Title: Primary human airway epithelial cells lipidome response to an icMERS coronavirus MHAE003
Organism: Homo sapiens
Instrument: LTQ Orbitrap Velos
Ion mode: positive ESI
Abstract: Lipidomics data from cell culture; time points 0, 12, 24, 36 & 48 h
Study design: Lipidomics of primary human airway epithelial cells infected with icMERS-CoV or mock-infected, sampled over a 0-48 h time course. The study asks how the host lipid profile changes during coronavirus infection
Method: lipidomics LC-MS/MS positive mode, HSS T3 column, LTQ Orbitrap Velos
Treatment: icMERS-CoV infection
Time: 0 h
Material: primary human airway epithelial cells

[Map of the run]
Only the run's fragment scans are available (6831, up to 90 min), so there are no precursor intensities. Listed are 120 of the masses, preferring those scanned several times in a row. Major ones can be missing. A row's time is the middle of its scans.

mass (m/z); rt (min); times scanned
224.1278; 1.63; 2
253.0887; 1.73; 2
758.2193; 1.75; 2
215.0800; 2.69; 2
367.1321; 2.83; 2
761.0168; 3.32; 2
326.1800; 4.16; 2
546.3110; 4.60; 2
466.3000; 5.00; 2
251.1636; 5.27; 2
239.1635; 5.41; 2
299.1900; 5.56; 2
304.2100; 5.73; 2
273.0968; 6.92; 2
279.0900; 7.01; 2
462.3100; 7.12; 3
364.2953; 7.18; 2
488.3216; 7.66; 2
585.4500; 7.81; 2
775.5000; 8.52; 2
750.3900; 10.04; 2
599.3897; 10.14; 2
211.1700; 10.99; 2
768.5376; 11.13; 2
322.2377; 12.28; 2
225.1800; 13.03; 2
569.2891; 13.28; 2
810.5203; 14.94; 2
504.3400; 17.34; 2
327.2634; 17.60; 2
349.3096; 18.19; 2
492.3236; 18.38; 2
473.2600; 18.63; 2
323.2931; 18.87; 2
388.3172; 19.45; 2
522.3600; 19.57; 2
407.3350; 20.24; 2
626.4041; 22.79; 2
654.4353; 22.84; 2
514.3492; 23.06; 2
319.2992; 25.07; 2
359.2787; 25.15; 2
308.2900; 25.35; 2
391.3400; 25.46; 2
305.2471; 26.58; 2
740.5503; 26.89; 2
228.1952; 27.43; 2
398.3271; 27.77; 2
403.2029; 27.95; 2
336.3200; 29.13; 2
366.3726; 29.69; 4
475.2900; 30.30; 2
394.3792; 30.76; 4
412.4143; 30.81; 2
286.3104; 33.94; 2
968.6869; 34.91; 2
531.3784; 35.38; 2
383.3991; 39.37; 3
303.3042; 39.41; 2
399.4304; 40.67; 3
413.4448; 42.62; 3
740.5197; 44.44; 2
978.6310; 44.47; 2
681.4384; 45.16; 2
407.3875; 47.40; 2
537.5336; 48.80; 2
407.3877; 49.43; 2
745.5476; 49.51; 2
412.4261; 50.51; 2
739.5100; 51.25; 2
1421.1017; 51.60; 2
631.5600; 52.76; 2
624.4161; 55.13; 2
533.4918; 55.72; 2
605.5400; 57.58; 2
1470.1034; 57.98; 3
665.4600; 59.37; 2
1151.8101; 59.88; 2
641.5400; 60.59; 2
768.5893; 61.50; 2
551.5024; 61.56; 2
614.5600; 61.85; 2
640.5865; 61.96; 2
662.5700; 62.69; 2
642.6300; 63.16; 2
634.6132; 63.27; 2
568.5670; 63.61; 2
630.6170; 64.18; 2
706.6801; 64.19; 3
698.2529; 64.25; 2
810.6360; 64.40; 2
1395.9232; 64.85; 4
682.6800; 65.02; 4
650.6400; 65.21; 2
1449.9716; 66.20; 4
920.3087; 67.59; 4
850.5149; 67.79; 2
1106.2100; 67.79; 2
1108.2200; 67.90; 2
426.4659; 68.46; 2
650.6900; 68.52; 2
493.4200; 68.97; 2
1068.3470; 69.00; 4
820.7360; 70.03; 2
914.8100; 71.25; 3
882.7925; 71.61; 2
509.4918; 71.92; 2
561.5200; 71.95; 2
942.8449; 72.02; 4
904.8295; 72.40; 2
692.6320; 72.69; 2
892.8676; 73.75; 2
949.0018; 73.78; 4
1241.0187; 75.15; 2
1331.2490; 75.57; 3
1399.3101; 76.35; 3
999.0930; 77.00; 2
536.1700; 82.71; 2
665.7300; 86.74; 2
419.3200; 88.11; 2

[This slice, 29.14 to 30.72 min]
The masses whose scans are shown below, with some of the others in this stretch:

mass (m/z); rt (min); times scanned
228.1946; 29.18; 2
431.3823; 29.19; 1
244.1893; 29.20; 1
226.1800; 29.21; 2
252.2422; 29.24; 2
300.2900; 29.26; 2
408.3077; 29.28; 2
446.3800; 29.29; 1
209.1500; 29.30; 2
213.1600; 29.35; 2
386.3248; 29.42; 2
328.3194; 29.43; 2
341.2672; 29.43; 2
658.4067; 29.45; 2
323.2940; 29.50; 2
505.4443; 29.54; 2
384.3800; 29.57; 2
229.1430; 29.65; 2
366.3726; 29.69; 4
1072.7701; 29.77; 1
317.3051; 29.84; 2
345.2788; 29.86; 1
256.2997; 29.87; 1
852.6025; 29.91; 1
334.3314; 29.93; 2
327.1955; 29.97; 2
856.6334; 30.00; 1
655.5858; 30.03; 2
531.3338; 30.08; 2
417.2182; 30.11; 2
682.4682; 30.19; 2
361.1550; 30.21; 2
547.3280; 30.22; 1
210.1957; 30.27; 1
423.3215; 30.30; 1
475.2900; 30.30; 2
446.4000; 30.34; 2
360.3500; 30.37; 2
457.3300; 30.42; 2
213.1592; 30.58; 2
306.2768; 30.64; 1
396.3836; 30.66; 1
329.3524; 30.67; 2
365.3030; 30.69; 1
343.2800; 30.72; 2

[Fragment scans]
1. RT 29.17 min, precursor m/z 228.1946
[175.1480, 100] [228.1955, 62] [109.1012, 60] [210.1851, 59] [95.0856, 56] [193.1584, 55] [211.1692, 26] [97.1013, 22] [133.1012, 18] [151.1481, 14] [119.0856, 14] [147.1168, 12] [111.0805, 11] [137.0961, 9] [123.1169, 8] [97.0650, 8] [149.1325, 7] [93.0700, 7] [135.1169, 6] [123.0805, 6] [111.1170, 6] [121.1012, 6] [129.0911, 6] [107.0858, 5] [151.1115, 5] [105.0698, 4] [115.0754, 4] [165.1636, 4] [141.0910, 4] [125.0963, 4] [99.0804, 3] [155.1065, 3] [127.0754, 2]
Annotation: Composition C13H26NO2+; not identified further. Likely class: Fatty Acyls.
Peaks: 93.0700 C7H9+; 95.0856 C7H11+; 97.0650 C6H9O+; 97.1013 C7H13+; 105.0698 C8H9+; 107.0858 C8H11+; 109.1012 C8H13+; 111.0805 C7H11O+; 111.1170 C8H15+; 115.0754 C6H11O2+; 119.0856 C9H11+; 121.1012 C9H13+; 123.0805 C8H11O+; 123.1169 C9H15+; 129.0911 C7H13O2+ loss of C6H13N; 133.1012 C10H13+; 135.1169 C10H15+; 147.1168 C11H15+; 149.1325 C11H17+; 151.1115 C10H15O+; 151.1481 C11H19+ loss of C2H7NO2; 175.1480 C13H19+ loss of 2 H2O + NH3; 193.1584 C13H21O+ loss of H2O + NH3; 210.1851 C13H24NO+ loss of H2O; 211.1692 C13H23O2+ loss of NH3; 228.1955 C13H26NO2+ (precursor)

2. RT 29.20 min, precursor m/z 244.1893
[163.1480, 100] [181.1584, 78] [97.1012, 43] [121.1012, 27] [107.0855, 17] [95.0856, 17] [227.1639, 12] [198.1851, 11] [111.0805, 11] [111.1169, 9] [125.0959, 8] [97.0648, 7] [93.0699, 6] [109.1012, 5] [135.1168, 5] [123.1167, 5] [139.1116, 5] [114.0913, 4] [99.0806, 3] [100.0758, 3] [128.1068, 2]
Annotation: Composition C13H26NO3+; not identified further.
Peaks: 93.0699 C7H9+; 95.0856 C7H11+; 97.0648 C6H9O+; 97.1012 C7H13+; 107.0855 C8H11+; 109.1012 C8H13+; 111.0805 C7H11O+; 111.1169 C8H15+; 121.1012 C9H13+; 123.1167 C9H15+; 125.0959 C8H13O+; 135.1168 C10H15+; 139.1116 C9H15O+; 163.1480 C12H19+; 181.1584 C12H21O+ loss of CH5NO2; 198.1851 C12H24NO+ loss of CH2O2; 227.1639 C13H23O3+ loss of NH3

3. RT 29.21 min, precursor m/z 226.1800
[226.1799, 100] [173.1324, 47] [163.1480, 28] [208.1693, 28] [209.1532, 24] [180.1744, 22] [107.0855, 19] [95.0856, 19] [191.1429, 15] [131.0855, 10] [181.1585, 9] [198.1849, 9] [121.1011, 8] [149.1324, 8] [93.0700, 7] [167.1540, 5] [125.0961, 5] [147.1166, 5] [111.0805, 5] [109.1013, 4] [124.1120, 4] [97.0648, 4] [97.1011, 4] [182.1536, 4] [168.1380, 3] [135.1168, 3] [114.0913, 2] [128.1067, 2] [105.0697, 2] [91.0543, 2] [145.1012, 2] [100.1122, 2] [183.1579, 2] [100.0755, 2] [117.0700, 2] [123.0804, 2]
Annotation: Composition C13H24NO2+; not identified further.
Peaks: 91.0543 C7H7+; 93.0700 C7H9+; 95.0856 C7H11+; 97.0648 C6H9O+; 97.1011 C7H13+; 100.1122 C6H14N+; 105.0697 C8H9+; 107.0855 C8H11+; 109.1013 C8H13+; 111.0805 C7H11O+; 114.0913 C6H12NO+; 121.1011 C9H13+; 124.1120 C8H14N+; 125.0961 C8H13O+; 128.1067 C7H14NO+ loss of C6H10O; 131.0855 C10H11+; 135.1168 C10H15+ loss of C3H9NO2; 145.1012 C11H13+; 147.1166 C11H15+; 149.1324 C11H17+ loss of C2H7NO2; 163.1480 C12H19+ loss of CH5NO2; 168.1380 C10H18NO+ loss of C3H6O; 173.1324 C13H17+ loss of 2 H2O + NH3; 180.1744 C12H22N+ loss of CH2O2; 181.1585 C12H21O+ loss of CH3NO; 182.1536 C11H20NO+ loss of C2H4O; 191.1429 C13H19O+ loss of H2O + NH3; 198.1849 C12H24NO+ loss of CO; 208.1693 C13H22NO+ loss of H2O; 209.1532 C13H21O2+ loss of NH3; 226.1799 C13H24NO2+ (precursor)

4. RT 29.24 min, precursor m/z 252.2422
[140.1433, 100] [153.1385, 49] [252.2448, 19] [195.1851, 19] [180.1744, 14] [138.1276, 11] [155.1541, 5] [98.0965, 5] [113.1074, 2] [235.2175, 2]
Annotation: C15H30N3+; most likely C15H29N3 as [M+H]+. No structure assigned.
Peaks: 98.0965 C6H12N+; 138.1276 C9H16N+; 140.1433 C9H18N+; 153.1385 C9H17N2+ loss of C6H13N; 155.1541 C9H19N2+ loss of C6H11N; 180.1744 C12H22N+ loss of C3H8N2; 195.1851 C12H23N2+ loss of C3H7N; 252.2448 C15H30N3+ (precursor)

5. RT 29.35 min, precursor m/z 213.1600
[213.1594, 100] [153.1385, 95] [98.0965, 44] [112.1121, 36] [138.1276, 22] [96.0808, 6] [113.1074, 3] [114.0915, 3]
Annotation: C11H21N2O2+; most likely C11H20N2O2 as [M+H]+. No structure assigned.
Peaks: 96.0808 C6H10N+; 98.0965 C6H12N+; 112.1121 C7H14N+; 138.1276 C9H16N+ loss of C2H5NO2; 153.1385 C9H17N2+ loss of C2H4O2; 213.1594 C11H21N2O2+ (precursor)

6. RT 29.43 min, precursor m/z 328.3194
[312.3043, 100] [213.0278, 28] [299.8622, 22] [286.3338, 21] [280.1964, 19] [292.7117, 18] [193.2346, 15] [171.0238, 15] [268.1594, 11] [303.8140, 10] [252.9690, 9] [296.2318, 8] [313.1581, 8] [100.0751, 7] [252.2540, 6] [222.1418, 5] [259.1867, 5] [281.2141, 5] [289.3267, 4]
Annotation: Composition C20H42NO2+; not identified further. This scan alone may not settle the call. Some main peaks are unassigned, so the spectrum may be mixed.

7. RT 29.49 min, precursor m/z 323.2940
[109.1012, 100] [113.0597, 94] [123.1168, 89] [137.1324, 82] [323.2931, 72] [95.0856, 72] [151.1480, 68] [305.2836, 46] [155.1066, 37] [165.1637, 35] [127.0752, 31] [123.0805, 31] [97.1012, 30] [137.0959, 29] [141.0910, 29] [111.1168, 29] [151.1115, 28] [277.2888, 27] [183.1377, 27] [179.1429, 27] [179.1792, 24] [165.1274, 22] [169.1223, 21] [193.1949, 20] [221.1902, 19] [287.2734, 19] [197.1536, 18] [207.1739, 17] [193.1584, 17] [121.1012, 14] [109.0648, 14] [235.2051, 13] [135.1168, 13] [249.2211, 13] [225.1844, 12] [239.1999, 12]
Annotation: C21H39O2+; most likely C21H38O2 as [M+H]+. No structure assigned.
Ranked candidates for C21H38O2 [M+H]+: 0.16 3-Hexadecyl-5-methylfuran-2(5H)-one, CCCCCCCCCCCCCCCCC1=CC(C)OC1=O; 0.84 other
Peaks: 95.0856 C7H11+; 97.1012 C7H13+; 109.0648 C7H9O+; 109.1012 C8H13+; 111.1168 C8H15+; 113.0597 C6H9O2+; 121.1012 C9H13+; 123.0805 C8H11O+; 123.1168 C9H15+; 127.0752 C7H11O2+; 135.1168 C10H15+; 137.0959 C9H13O+; 137.1324 C10H17+; 141.0910 C8H13O2+; 151.1115 C10H15O+; 151.1480 C11H19+; 155.1066 C9H15O2+; 165.1274 C11H17O+; 165.1637 C12H21+; 169.1223 C10H17O2+; 179.1429 C12H19O+; 179.1792 C13H23+; 183.1377 C11H19O2+; 193.1584 C13H21O+; 193.1949 C14H25+; 197.1536 C12H21O2+; 207.1739 C14H23O+; 221.1902 C15H25O+; 225.1844 C14H25O2+ loss of C7H14; 235.2051 C16H27O+ loss of C5H12O; 239.1999 C15H27O2+ loss of C6H12; 249.2211 C17H29O+ loss of C4H10O; 277.2888 C20H37+ loss of CH2O2; 287.2734 C21H35+ loss of 2 H2O; 305.2836 C21H37O+ loss of H2O; 323.2931 C21H39O2+ (precursor)

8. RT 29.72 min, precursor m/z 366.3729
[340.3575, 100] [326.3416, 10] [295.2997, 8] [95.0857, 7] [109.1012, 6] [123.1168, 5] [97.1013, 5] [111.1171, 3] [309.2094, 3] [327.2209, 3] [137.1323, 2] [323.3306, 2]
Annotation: Composition C24H48NO+; not identified further.
Peaks: 95.0857 C7H11+; 97.1013 C7H13+; 109.1012 C8H13+; 123.1168 C9H15+; 295.2997 C20H39O+ loss of C4H9N; 326.3416 C21H44NO+ loss of C3H4; 340.3575 C22H46NO+ loss of C2H2

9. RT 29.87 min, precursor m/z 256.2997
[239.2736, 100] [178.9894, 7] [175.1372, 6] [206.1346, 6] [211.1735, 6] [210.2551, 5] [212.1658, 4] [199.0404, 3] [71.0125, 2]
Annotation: Composition C17H38N+; not identified further. Likely class: Organonitrogen compounds.
Peaks: 239.2736 C17H35+ loss of NH3

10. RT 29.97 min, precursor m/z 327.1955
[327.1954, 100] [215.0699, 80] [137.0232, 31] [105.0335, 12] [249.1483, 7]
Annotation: C21H26O3, seen as [M+H]+; assigned to Octabenzone, CCCCCCCCOc1ccc(C(=O)c2ccccc2)c(O)c1. Likely class: Benzene and substituted derivatives.
Ranked candidates for C21H26O3 [M+H]+: 0.94 Octabenzone, CCCCCCCCOc1ccc(C(=O)c2ccccc2)c(O)c1; 0.06 other
Peaks: 105.0335 C7H5O+ benzoyl; 137.0232 C7H5O3+; 215.0699 C13H11O3+; 249.1483 C15H21O3+ loss of C6H6; 327.1954 C21H27O3+ (precursor)

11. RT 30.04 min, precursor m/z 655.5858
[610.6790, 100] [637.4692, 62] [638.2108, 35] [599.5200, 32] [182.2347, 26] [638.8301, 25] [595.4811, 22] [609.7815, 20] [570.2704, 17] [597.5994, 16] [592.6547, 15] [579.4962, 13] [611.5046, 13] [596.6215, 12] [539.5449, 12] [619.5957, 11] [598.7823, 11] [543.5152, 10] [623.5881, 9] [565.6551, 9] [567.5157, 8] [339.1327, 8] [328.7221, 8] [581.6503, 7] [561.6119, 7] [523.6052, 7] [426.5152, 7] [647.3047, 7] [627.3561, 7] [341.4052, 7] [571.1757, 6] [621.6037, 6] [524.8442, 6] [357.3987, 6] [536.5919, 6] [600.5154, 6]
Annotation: Likely inorganic or metal-containing ion.

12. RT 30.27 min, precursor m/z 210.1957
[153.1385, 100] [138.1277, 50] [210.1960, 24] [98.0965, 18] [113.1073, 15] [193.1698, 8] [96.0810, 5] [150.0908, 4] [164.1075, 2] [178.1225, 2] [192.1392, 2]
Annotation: C12H24N3+; most likely C12H23N3 as [M+H]+. No structure assigned.
Peaks: 96.0810 C6H10N+; 98.0965 C6H12N+; 113.1073 C6H13N2+ loss of C6H11N; 138.1277 C9H16N+ loss of C3H8N2; 153.1385 C9H17N2+ loss of C3H7N; 193.1698 C12H21N2+ loss of NH3; 210.1960 C12H24N3+ (precursor)

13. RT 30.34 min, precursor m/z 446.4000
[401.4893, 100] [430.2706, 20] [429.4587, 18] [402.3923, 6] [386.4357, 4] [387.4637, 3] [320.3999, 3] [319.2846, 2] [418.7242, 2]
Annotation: Tentative composition C29H52NO2+. This scan alone may not settle the call. Some main peaks are unassigned, so the spectrum may be mixed.

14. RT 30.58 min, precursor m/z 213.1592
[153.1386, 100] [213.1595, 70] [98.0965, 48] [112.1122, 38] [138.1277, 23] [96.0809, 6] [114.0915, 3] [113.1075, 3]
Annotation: Composition C11H21N2O2+; not identified further.
Peaks: 96.0809 C6H10N+; 98.0965 C6H12N+; 112.1122 C7H14N+; 138.1277 C9H16N+ loss of C2H5NO2; 153.1386 C9H17N2+ loss of C2H4O2; 213.1595 C11H21N2O2+ (precursor)

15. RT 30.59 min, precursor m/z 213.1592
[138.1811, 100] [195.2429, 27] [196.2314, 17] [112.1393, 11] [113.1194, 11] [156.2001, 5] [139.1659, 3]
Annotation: Tentative composition C11H21N2O2+. Some main peaks are unassigned, so the spectrum may be mixed.

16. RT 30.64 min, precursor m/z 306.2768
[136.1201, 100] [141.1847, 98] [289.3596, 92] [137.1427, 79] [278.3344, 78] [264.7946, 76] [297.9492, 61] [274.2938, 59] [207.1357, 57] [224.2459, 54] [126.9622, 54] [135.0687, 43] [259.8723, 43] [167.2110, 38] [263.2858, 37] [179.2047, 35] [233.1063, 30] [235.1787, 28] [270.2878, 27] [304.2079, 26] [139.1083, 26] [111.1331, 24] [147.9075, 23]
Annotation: Tentative composition C18H37NNaO+. This ion alone may not settle the call. Some main peaks are unassigned, so the spectrum may be mixed.

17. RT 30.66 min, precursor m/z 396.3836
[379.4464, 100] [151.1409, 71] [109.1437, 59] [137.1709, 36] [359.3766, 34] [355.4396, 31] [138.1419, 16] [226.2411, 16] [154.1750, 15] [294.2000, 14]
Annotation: Tentative composition C25H50NO2+. This scan alone may not settle the call.

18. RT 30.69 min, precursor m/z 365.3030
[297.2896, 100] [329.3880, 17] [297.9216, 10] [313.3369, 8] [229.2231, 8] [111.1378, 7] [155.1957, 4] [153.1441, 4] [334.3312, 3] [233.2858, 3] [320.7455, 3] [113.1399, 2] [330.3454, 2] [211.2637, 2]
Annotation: Tentative composition C23H41O3+. This scan alone may not settle the call. Some main peaks are unassigned, so the spectrum may be mixed.

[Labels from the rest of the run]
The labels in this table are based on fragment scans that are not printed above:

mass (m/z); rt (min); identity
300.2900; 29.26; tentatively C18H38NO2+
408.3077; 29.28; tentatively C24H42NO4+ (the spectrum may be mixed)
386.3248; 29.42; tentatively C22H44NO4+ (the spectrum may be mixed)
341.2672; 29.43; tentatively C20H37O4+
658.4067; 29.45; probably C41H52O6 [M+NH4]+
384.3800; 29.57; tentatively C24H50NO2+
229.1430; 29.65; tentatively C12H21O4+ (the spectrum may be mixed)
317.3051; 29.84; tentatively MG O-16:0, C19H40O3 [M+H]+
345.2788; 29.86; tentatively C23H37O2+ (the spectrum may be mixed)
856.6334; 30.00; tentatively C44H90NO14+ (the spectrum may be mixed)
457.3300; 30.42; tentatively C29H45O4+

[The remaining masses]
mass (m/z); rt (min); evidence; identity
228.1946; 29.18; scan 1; C13H26NO2+
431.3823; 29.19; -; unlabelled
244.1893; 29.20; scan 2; C13H26NO3+
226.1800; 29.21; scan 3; C13H24NO2+
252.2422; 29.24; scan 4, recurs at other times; probably C15H29N3 [M+H]+ (perhaps background, or a peak's tail)
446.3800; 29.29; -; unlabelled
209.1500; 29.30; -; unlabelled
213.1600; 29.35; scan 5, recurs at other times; probably C11H20N2O2 [M+H]+ (perhaps background, or a peak's tail)
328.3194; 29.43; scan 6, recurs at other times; probably C20H42NO2+ (the spectrum may be mixed) (perhaps background, or a peak's tail)
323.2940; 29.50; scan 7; probably C21H38O2 [M+H]+
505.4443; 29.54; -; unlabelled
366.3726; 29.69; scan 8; C24H48NO+
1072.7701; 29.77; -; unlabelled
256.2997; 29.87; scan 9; C17H38N+
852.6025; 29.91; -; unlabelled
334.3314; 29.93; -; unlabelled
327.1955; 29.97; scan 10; Octabenzone, C21H26O3 [M+H]+, usually a lab contaminant
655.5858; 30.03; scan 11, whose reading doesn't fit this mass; unlabelled
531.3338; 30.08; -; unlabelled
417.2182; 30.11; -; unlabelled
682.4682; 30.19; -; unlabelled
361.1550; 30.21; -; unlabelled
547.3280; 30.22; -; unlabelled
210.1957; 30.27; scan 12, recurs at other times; probably C12H23N3 [M+H]+ (perhaps background, or a peak's tail)
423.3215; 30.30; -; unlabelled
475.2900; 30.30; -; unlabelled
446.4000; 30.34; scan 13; tentatively C29H52NO2+ (the spectrum may be mixed)
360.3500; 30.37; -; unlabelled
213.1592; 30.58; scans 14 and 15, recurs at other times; C11H21N2O2+ (perhaps background, or a peak's tail)
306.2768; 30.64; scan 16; tentatively C18H37NNaO+ (the spectrum may be mixed)
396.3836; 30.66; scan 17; tentatively C25H50NO2+
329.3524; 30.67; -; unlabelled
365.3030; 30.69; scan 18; tentatively C23H41O3+ (the spectrum may be mixed)
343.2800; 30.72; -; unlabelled